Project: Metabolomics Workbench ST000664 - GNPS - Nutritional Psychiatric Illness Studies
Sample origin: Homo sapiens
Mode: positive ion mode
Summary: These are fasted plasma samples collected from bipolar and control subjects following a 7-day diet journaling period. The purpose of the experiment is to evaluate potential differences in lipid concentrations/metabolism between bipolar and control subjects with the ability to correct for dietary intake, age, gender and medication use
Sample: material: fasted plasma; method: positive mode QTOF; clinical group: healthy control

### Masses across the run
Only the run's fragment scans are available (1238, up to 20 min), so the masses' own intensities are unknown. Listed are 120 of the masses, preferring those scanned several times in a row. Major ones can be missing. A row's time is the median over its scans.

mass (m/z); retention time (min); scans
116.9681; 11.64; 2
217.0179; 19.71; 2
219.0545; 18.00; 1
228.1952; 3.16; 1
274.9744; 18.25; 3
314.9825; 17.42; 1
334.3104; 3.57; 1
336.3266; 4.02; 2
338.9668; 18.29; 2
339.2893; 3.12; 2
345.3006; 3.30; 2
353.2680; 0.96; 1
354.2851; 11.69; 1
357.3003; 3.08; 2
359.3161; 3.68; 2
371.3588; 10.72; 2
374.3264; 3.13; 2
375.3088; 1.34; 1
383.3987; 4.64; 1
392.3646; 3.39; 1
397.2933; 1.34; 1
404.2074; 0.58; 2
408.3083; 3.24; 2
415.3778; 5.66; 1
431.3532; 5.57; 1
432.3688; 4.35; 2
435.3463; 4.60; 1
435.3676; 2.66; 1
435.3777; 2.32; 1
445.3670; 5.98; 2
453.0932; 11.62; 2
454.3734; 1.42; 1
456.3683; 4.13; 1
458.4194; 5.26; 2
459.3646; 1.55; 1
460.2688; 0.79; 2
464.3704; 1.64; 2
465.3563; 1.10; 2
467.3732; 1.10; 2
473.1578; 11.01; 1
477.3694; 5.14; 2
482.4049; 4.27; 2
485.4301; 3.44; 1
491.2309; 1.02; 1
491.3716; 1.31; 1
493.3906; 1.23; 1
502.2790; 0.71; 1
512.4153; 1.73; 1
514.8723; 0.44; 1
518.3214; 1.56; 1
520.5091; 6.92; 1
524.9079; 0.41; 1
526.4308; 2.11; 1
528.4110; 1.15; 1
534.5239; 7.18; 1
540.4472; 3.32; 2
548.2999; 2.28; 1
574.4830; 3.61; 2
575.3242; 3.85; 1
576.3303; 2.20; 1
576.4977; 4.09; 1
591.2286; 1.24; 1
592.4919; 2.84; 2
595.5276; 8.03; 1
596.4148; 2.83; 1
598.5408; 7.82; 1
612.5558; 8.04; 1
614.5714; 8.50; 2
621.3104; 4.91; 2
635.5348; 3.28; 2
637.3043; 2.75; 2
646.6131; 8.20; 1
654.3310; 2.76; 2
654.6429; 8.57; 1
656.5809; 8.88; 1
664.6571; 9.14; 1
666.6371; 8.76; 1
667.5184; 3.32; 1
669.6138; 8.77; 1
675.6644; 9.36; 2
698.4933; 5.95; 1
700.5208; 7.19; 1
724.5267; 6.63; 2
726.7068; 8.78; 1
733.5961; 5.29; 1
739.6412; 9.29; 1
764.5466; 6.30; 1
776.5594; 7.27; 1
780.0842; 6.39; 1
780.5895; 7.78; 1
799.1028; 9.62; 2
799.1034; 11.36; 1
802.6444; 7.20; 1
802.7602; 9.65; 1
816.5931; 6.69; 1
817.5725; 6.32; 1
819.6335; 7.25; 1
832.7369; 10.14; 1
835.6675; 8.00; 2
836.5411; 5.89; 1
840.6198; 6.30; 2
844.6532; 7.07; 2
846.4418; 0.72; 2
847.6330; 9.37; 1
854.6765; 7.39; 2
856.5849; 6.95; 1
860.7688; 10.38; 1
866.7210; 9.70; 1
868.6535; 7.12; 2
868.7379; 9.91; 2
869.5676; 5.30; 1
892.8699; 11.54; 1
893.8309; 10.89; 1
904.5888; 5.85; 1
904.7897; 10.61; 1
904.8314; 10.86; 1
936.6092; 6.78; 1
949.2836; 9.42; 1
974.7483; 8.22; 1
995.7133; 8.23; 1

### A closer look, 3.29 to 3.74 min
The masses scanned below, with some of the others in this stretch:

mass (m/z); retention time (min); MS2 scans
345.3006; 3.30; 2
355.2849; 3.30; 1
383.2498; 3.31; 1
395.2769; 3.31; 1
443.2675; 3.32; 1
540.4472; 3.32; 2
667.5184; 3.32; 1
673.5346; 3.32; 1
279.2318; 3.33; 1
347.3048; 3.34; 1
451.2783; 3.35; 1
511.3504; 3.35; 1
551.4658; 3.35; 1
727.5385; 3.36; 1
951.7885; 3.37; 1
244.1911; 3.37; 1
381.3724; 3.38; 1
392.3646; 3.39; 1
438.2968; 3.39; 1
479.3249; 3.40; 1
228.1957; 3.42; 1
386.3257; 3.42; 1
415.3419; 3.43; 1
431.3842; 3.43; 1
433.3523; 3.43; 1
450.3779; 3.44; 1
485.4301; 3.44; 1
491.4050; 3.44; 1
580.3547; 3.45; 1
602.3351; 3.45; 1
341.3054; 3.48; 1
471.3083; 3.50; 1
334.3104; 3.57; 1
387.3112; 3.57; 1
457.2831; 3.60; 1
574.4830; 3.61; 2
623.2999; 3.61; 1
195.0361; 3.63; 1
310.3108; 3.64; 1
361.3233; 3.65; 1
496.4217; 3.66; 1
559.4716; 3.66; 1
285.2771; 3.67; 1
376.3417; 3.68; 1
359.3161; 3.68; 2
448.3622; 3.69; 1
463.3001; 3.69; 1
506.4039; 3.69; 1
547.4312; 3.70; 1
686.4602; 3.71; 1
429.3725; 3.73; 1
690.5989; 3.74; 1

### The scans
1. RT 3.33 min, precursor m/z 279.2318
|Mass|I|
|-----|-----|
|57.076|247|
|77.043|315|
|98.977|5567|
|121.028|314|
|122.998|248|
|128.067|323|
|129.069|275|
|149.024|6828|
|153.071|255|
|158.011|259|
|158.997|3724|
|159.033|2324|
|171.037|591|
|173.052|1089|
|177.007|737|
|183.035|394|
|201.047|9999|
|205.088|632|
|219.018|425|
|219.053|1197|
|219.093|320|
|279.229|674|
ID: Tentative composition C18H31O2+. The call may need more than this one scan. Some main peaks are unassigned, so the spectrum may be mixed.

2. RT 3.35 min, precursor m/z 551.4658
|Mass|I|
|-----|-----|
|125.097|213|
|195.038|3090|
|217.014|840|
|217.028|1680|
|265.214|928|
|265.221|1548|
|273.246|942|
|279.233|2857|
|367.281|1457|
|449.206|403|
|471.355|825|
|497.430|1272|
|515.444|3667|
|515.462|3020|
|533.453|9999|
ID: Tentative composition C34H63O5+.

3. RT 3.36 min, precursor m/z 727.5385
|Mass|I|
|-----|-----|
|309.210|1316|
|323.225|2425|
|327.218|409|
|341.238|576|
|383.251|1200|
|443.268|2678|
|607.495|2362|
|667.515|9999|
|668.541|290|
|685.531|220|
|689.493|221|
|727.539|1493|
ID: Tentative formulas, best first: C40H76N2O7P+ 0.12. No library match.

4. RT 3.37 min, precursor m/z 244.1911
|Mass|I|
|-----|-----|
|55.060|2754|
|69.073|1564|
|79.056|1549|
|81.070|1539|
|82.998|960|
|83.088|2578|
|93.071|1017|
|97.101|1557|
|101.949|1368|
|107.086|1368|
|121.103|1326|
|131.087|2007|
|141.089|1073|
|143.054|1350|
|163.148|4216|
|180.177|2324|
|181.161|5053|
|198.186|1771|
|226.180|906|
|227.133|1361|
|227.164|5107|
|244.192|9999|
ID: Ion formula C13H26NO3+; adduct and structure open. This scan alone may not settle the call.

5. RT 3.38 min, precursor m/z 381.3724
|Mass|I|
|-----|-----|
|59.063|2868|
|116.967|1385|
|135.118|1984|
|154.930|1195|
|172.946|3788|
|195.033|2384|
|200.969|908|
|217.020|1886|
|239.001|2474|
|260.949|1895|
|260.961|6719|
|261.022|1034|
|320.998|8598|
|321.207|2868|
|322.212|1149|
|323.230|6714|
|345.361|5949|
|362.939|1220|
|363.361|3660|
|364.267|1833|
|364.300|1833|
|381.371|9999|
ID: Tentative composition C25H49O2+. This scan alone may not settle the call.

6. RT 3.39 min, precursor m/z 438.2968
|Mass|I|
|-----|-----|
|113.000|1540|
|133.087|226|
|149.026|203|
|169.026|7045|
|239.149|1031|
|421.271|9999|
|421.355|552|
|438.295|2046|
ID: Mass differences fit NH3 to 421.271. Tentative formulas, best first: C21H45NO6P+ 0.74. If C21H45NO6P+: assigned product ions: 421.271 C21H42O6P+, 169.026 C4H10O5P+, 113.000 CH6O4P+. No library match.

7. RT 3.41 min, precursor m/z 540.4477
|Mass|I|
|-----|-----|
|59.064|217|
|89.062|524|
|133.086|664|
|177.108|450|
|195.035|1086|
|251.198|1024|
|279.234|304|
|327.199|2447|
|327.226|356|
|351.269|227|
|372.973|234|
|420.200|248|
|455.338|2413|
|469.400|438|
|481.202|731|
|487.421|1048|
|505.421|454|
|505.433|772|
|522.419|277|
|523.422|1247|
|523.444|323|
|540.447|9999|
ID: Tentative composition C28H62NO8+.

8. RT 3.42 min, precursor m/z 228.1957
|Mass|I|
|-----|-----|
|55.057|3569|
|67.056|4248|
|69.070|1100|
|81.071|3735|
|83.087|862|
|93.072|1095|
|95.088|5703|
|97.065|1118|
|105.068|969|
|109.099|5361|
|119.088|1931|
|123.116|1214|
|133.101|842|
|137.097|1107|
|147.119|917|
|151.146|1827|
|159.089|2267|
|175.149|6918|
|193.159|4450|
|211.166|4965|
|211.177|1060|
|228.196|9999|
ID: Ion formula C13H26NO2+; adduct and structure open. This scan alone may not settle the call.

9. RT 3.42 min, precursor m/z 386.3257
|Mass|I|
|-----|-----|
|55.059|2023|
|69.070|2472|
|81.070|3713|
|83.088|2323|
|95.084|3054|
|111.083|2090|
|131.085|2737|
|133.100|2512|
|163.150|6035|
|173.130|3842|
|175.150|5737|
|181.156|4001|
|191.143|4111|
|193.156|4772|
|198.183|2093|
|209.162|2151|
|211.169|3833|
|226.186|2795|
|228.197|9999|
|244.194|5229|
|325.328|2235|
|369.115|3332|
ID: Small ions: 131.085 C10H11+, 81.070 C6H9+, 69.070 C5H9+. Formula: undetermined. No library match.

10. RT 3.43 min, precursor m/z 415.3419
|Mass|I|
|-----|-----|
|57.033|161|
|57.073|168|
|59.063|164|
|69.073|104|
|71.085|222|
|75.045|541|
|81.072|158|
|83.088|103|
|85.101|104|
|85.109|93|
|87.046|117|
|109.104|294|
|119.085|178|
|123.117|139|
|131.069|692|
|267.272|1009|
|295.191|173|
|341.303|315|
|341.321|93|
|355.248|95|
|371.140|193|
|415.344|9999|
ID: Tentative composition C24H47O5+. This scan alone may not settle the call.

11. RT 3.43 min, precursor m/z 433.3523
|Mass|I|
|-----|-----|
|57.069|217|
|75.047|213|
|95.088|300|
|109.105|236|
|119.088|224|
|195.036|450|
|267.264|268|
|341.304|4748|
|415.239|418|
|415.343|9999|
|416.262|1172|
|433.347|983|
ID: Tentatively 3-(2,3-Dihydroxypropoxy)-2-hydroxypropyl stearate, CCCCCCCCCCCCCCCCCC(=O)OCC(O)COCC(O)CO or a related isomer (C24H48O6, [M+H]+). (p = 0.63).
Fragment ions: 415.343 C24H47O5+ | 341.304 C21H41O3+

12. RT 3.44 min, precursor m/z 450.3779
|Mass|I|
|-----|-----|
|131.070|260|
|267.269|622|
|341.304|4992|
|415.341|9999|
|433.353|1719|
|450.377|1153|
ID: Comes out with scan 11, and together they fit one molecule, C24H48O6, as [M+H]+ there and [M+NH4]+ here. Tentatively 3-(2,3-Dihydroxypropoxy)-2-hydroxypropyl stearate, CCCCCCCCCCCCCCCCCC(=O)OCC(O)COCC(O)CO or a related isomer (C24H48O6, [M+NH4]+). (p = 0.65). Class: Glycerolipids.
Fragment ions: 450.377 C24H52NO6+ precursor | 433.353 C24H49O6+ | 415.341 C24H47O5+ | 341.304 C21H41O3+

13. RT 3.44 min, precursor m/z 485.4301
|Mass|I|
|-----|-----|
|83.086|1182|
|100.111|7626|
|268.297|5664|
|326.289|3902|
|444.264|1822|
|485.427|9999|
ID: Small ions: 100.111 C6H14N+, 83.086 C6H11+. Formula: undetermined. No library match.

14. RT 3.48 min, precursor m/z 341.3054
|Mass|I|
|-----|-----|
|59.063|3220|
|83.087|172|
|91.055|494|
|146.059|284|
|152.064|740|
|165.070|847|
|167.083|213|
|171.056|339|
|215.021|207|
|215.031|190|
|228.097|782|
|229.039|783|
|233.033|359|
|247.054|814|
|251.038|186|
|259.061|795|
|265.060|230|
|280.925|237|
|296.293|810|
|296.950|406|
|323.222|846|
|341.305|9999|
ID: Tentative composition C21H41O3+. Another ion of the same compound would help confirm this.

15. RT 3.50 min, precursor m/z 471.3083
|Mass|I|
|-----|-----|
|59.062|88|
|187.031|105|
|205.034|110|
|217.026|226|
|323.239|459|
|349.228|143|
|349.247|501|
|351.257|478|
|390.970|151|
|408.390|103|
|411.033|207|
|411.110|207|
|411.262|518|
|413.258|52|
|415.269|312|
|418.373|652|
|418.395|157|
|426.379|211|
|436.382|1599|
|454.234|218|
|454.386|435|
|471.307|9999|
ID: Elutes with scan 11, and together they fit one molecule, C24H48O6, as [M+H]+ there and [M+K]+ here. The ion is then C24H48KO6+.

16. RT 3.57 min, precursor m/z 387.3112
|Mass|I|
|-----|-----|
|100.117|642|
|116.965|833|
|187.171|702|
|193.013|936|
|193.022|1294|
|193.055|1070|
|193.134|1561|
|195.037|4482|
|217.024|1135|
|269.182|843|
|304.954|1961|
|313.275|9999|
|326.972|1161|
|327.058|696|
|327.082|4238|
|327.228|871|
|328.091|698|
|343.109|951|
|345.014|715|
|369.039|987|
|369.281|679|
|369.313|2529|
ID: Tentative composition C22H43O5+. This scan alone may not settle the call.

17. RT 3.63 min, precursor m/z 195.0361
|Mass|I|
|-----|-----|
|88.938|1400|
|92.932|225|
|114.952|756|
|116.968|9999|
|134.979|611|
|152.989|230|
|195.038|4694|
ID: Reads as inorganic or metal-containing ion. (p = 0.80)

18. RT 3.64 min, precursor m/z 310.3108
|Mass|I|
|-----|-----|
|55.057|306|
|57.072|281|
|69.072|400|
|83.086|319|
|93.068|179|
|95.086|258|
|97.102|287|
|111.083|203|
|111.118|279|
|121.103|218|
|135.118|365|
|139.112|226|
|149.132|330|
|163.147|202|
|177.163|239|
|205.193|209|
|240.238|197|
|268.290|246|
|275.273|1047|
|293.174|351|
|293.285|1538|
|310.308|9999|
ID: Mass differences fit NH3 to 293.285, H2O + NH3 to 275.273. Tentative formulas, best first: C20H40NO+ 0.90. Top candidate: [M+H]+ of C20H39NO. If C20H40NO+: peaks explained: 293.285 C20H37O+, 275.273 C20H35+, 163.147 C12H19+, 149.132 C11H17+, 139.112 C9H15O+, 135.118 C10H15+, 111.118 C8H15+, 97.102 C7H13+, 95.086 C7H11+, 83.086 C6H11+. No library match.

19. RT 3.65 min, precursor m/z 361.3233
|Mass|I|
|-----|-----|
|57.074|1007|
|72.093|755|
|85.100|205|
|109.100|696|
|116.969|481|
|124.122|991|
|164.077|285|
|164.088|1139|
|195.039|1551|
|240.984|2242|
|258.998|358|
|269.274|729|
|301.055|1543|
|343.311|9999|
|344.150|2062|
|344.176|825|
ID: Tentative formulas, best first: C23H41N2O+ 0.36. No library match.

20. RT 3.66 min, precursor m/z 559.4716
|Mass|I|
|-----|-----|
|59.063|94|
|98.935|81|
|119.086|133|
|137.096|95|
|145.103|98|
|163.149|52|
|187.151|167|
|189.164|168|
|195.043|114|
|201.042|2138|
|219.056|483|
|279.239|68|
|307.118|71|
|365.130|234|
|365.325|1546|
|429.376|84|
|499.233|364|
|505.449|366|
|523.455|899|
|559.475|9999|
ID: Mass differences fit 2 H2O to 523.455. Small ions: 119.086 C9H11+. Formula: undetermined. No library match.

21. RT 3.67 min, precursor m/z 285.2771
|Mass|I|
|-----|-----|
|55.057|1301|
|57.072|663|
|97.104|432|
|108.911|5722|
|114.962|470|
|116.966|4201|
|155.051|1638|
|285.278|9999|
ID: Tentative composition C18H37O2+. This scan alone may not settle the call.

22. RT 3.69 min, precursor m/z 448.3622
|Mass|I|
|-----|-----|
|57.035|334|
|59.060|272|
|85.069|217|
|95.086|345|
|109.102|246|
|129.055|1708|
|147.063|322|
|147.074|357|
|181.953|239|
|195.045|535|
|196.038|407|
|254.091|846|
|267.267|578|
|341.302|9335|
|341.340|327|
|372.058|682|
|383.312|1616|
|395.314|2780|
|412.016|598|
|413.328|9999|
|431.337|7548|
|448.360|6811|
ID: Mass differences fit NH3 to 431.337, H2O + NH3 to 413.328. Formula: undetermined. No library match.

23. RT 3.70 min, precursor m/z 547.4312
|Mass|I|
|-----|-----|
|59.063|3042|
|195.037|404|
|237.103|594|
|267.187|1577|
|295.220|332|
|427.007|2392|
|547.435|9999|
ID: Tentative composition C29H59N2O7+. Another ion of the same compound would help confirm this.

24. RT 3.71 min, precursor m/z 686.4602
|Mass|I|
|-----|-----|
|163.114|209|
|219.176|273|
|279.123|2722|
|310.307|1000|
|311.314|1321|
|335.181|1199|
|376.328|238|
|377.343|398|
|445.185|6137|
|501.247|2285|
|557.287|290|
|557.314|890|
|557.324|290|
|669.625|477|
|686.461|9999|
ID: C40H64NO8+; most likely C40H60O8 as [M+NH4]+. No structure assigned. (p = 0.76).
Fragment ions: 686.461 C40H64NO8+ precursor | 557.314 C32H45O8+ | 501.247 C28H37O8+ | 445.185 C24H29O8+ | 377.343 C25H45O2+ | 335.181 C26H23+ | 279.123 C15H19O5+ | 219.176 C15H23O+
Chance of each structure for C40H60O8 [M+NH4]+: 0.17 CC(C)(C)c1cc(CCC(=O)OCC2(COC(=O)CCc3cc(C(C)(C)C)c(O)c(C(C)(C)C)c3)COCOC2)cc(C(C)(C)C)c1O (in silico) | 0.83 other

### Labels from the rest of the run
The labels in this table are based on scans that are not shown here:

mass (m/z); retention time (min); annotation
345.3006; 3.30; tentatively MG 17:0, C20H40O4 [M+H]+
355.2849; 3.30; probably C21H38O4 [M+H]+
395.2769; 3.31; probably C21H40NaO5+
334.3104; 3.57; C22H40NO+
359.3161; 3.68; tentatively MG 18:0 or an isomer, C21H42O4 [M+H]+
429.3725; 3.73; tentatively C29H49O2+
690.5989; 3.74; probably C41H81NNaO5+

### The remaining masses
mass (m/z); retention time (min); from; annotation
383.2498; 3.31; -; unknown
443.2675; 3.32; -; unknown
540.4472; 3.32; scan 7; tentatively C28H62NO8+, in a PEG-type series, so probably a contaminant
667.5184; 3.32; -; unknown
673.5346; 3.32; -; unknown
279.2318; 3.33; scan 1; tentatively C18H31O2+ (the spectrum may be mixed)
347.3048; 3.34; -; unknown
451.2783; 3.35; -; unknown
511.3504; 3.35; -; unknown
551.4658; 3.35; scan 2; tentatively C34H63O5+
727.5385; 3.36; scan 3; unknown
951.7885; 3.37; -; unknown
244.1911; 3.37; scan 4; probably C13H26NO3+
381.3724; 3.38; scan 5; tentatively C25H49O2+
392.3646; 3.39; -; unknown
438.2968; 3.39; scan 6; unknown
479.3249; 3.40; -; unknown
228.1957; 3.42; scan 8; probably C13H26NO2+
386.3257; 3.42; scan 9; unknown
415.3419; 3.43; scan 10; tentatively C24H47O5+
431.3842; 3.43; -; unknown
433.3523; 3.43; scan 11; tentatively 3-(2,3-Dihydroxypropoxy)-2-hydroxypropyl stearate or an isomer, C24H48O6 [M+H]+, usually a lab contaminant
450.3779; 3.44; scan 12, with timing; probably [M+NH4]+ of the molecule that gives 433.3523 (C24H48O6), usually a lab contaminant
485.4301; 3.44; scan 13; unknown
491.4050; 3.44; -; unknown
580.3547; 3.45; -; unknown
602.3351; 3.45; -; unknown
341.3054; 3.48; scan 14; tentatively C21H41O3+
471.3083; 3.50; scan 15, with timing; probably [M+K]+ of the molecule that gives 433.3523 (C24H48O6), usually a lab contaminant
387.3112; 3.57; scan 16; tentatively C22H43O5+
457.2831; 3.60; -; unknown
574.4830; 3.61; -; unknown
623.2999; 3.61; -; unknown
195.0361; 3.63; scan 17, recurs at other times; probably an inorganic or metal-containing ion (perhaps background, or a peak's tail)
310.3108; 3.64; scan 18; unknown
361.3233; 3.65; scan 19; unknown
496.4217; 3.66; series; probably a PEG-type polymer or detergent, in a series with steps of C2H4O
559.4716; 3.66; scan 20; unknown
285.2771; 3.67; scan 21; tentatively C18H37O2+
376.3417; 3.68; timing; probably [M+NH4]+ of the molecule that gives 359.3161 (tentatively MG 18:0 or an isomer)
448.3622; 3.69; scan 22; unknown
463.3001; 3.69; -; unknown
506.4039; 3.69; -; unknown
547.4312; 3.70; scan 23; tentatively C29H59N2O7+
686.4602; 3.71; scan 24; probably C40H60O8 [M+NH4]+

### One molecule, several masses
- At 3.43 min, 3 masses probably come from one molecule, tentatively 3-(2,3-Dihydroxypropoxy)-2-hydroxypropyl stearate or an isomer (C24H48O6), usually a lab contaminant: 433.3523 [M+H]+, 450.3779 [M+NH4]+ and 471.3083 [M+K]+.
- At 3.68 min, 2 masses probably come from one molecule, tentatively MG 18:0 or an isomer (C21H42O4): 359.3161 [M+H]+ and 376.3417 [M+NH4]+.